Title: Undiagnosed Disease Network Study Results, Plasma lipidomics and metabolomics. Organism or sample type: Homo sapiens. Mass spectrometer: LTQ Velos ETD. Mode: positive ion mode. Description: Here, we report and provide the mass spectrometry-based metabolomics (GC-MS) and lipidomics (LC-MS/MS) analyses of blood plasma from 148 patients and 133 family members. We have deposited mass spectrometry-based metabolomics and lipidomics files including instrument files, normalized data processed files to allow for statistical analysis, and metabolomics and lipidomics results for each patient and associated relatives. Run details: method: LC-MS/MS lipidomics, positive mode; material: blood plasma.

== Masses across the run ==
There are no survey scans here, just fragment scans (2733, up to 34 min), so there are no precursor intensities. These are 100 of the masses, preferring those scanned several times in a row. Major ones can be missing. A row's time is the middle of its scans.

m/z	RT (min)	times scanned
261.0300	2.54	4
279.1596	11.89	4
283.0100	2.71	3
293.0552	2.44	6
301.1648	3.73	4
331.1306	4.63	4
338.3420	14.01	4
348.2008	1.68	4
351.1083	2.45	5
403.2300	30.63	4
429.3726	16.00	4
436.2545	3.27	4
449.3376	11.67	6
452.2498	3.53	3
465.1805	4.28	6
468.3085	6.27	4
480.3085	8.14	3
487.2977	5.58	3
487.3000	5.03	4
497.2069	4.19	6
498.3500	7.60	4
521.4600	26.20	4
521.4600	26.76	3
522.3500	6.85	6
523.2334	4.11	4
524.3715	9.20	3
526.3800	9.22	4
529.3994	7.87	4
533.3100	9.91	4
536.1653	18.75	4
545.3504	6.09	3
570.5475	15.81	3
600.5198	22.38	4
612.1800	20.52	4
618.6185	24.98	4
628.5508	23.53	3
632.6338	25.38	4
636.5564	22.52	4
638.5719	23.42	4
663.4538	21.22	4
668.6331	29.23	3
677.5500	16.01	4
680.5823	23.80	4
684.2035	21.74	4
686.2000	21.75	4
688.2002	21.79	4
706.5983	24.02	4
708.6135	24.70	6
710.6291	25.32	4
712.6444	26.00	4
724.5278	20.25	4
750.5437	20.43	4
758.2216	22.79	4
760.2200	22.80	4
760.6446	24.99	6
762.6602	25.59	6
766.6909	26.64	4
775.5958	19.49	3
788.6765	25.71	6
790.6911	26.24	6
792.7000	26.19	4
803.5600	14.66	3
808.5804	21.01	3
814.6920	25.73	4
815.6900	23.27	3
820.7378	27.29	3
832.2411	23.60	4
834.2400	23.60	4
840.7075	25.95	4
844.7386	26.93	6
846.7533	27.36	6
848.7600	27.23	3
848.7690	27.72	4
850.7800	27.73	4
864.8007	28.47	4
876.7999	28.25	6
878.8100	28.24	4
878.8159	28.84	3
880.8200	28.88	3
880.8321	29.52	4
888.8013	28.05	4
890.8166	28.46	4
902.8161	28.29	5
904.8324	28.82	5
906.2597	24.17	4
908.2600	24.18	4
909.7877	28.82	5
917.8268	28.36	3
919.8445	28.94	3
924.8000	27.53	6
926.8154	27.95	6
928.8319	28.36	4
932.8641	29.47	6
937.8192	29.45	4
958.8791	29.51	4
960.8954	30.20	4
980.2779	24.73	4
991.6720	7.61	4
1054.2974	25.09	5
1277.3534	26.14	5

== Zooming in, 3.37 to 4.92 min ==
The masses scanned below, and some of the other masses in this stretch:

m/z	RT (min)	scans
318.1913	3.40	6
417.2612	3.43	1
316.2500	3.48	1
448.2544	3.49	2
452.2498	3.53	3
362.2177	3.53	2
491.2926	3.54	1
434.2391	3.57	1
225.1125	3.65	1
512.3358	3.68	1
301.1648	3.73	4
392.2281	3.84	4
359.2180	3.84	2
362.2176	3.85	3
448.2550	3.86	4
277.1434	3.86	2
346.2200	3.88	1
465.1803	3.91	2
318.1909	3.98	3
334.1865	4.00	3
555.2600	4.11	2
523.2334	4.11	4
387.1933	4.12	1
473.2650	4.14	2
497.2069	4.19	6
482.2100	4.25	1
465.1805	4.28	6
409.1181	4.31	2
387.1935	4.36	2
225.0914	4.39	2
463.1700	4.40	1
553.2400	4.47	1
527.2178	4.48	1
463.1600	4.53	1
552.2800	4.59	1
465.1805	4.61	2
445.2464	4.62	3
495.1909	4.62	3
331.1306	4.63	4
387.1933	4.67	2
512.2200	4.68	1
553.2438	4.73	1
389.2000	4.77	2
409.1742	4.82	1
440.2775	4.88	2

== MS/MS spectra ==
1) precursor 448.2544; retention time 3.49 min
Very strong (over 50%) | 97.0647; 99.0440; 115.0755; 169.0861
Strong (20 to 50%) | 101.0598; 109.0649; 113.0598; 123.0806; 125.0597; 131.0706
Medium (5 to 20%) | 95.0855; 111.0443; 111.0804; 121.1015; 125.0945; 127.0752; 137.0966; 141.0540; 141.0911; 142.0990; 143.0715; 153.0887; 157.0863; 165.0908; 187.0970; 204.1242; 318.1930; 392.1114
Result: Tentative composition C21H38NO9+.

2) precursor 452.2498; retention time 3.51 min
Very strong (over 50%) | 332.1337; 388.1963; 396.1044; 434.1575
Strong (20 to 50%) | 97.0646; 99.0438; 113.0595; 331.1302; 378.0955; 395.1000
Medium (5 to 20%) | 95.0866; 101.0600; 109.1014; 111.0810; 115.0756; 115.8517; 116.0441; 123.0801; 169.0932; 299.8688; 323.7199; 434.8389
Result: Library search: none. No formula scored well. Fragments with one fitting formula: 115.0756 C6H11O2+, 111.0810 C7H11O+, 109.1014 C8H13+, 101.0600 C5H9O2+.

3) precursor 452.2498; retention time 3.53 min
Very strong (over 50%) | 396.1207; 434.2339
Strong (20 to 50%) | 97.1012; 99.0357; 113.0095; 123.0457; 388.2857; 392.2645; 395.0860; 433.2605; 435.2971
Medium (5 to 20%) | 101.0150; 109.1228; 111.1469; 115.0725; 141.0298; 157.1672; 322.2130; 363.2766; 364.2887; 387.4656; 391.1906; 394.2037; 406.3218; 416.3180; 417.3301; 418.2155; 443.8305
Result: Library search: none. No formula scored well. Fragments with one fitting formula: 141.0298 C5H5N2O3+, 97.1012 C7H13+.

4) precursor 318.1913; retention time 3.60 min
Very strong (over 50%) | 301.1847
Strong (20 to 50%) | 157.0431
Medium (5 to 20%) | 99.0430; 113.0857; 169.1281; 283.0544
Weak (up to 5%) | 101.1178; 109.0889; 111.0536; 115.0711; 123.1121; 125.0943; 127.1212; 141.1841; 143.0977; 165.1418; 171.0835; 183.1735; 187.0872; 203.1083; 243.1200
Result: Ion formula C15H28NO6+; adduct and structure open. This scan alone may not settle the call. Much of the strong signal is not assigned to this ion.

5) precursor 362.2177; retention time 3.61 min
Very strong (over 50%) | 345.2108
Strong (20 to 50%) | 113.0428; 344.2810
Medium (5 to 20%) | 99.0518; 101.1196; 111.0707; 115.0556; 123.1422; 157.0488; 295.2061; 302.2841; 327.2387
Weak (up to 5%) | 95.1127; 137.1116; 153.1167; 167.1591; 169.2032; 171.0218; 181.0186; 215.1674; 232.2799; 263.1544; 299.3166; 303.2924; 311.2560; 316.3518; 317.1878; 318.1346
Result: Ion formula C17H32NO7+; adduct and structure open. This scan alone may not settle the call. Much of the strong signal is not assigned to this ion.

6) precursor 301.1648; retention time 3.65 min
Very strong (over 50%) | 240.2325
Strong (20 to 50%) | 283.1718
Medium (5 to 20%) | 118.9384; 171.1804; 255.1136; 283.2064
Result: Tentative composition C15H25O6+. Another ion of the same compound would help confirm this.

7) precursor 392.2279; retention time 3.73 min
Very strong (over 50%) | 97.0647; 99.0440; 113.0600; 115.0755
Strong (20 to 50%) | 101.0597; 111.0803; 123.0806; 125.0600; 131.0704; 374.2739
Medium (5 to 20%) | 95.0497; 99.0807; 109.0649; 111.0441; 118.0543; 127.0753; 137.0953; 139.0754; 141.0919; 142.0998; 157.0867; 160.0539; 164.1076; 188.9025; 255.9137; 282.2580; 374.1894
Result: Tentative composition C18H34NO8+.

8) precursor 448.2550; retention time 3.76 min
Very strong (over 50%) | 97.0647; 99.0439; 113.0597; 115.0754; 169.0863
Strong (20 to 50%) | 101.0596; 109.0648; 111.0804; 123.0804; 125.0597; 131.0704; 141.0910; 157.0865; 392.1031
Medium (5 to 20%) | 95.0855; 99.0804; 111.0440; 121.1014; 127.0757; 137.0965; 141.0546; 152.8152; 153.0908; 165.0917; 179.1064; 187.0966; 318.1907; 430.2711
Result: Tentative composition C21H38NO9+.

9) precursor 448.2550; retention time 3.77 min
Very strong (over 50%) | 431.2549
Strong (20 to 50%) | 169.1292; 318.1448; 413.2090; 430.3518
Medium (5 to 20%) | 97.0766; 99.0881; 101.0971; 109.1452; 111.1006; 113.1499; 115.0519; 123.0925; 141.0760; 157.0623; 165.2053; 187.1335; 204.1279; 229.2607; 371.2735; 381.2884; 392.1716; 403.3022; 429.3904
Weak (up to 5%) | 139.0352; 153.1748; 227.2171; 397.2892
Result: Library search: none. No formula scored well. Fragments with one fitting formula: 123.0925 C7H11N2+, 97.0766 C5H9N2+.

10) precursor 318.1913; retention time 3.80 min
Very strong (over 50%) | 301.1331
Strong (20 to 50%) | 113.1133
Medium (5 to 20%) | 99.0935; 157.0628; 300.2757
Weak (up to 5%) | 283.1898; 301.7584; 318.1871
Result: Tentative composition C15H28NO6+. This scan alone may not settle the call. Much of the strong signal is not assigned to this ion.

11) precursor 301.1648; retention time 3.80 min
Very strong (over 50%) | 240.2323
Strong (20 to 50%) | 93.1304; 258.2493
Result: Tentative composition C15H25O6+. Another ion of the same compound would help confirm this.

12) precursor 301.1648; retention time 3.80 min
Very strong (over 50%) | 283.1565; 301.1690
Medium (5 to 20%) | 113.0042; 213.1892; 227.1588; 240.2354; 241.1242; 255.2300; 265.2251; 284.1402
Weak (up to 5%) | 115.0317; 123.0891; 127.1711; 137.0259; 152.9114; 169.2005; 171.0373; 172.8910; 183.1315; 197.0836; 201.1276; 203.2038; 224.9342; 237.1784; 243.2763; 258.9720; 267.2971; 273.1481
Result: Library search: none. Candidate ion formulas, none certain: C16H21N4O2+ 0.69. Top candidate: [M+H]+ of C16H20N4O2.

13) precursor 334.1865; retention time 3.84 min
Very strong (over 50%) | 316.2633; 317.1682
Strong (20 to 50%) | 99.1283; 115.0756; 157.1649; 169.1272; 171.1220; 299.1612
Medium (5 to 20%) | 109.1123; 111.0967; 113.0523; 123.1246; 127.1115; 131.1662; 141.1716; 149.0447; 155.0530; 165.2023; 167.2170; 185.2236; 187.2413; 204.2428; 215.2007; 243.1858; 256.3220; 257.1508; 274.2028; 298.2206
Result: Tentative composition C15H28NO7+. This scan alone may not settle the call. Much of the strong signal is not assigned to this ion.

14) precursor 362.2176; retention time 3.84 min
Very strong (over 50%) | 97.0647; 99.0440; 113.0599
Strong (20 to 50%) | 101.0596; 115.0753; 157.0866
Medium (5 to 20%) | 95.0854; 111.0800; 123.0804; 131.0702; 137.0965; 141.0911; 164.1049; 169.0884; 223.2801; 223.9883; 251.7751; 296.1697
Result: Ion C17H32NO7+, likely [M+NH4]+ of C17H28O7; structure open.

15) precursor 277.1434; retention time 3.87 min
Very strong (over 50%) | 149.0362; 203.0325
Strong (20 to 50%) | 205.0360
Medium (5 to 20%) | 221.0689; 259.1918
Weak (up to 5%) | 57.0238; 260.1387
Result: Ion formula C16H21O4+; adduct and structure open. This scan alone may not settle the call. Much of the strong signal is not assigned to this ion.

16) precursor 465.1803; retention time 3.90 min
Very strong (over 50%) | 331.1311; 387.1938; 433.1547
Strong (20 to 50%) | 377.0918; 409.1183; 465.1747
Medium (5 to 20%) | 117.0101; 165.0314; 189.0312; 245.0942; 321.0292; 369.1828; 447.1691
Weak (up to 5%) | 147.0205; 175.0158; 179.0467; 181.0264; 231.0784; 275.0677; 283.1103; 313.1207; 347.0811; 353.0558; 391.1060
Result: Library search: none. Candidate ion formulas, none certain: C20H35O8P2+ 0.59. Top candidate: [M+H]+ of C20H34O8P2. Losses from the precursor: CH4O to 433.1547, C4H8 to 409.1183.

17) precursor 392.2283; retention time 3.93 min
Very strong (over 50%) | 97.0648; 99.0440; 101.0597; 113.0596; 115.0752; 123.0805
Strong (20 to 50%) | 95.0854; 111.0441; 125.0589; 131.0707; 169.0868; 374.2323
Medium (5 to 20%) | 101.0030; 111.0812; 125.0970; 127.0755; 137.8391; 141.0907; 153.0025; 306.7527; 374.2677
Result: Tentative composition C18H34NO8+.

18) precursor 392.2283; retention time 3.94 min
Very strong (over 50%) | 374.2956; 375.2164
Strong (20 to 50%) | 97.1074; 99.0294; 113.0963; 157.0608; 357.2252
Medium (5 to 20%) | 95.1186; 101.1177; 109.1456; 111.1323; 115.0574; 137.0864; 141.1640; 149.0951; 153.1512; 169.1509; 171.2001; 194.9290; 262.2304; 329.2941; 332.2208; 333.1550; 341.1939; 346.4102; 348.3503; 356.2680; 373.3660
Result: Tentative composition C18H34NO8+. This scan alone may not settle the call.

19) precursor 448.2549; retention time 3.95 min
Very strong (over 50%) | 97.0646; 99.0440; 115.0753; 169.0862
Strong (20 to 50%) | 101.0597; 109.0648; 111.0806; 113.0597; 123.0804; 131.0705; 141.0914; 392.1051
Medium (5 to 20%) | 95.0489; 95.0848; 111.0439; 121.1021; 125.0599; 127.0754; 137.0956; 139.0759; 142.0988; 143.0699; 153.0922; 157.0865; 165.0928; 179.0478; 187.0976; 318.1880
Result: Tentative composition C21H38NO9+.

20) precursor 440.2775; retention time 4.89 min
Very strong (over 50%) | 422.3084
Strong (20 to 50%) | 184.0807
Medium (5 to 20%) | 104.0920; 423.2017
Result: Ion formula C20H43NO7P+; adduct and structure open. This scan alone may not settle the call. Much of the strong signal is not assigned to this ion.

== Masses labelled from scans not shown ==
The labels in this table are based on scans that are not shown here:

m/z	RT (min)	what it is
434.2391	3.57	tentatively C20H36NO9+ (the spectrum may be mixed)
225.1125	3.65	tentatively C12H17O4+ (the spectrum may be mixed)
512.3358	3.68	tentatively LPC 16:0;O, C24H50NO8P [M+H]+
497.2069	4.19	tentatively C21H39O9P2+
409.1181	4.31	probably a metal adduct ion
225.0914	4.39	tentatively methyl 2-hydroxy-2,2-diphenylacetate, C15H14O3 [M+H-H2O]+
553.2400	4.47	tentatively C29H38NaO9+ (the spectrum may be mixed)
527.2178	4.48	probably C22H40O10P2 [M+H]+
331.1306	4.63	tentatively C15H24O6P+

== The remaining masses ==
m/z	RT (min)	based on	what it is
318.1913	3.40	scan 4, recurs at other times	probably C15H28NO6+ (the spectrum may be mixed) (perhaps background, or a peak's tail)
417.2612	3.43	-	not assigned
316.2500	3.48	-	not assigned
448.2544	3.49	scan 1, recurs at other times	tentatively C21H38NO9+ (perhaps background, or a peak's tail)
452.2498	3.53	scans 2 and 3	not assigned
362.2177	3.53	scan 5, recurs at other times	probably C17H32NO7+ (the spectrum may be mixed) (perhaps background, or a peak's tail)
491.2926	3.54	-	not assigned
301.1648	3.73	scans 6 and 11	tentatively C15H25O6+
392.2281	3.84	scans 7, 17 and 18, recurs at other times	tentatively C18H34NO8+ (perhaps background, or a peak's tail)
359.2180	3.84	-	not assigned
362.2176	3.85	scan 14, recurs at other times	probably C17H28O7 [M+NH4]+ (perhaps background, or a peak's tail)
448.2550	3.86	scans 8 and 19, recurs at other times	tentatively C21H38NO9+ (perhaps background, or a peak's tail)
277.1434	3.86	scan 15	probably C16H21O4+ (the spectrum may be mixed)
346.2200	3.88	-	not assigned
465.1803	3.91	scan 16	not assigned
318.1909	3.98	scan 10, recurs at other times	tentatively C15H28NO6+ (the spectrum may be mixed) (perhaps background, or a peak's tail)
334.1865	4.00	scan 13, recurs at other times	tentatively C15H28NO7+ (the spectrum may be mixed) (perhaps background, or a peak's tail)
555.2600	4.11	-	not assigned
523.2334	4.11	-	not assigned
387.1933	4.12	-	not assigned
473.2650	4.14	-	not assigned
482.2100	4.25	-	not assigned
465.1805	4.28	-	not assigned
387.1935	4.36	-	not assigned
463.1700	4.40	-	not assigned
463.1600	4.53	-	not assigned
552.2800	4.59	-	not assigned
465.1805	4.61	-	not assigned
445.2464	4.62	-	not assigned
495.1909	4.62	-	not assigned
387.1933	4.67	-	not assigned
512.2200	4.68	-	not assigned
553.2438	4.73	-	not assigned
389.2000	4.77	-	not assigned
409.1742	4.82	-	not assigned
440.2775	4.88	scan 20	probably C20H43NO7P+ (the spectrum may be mixed)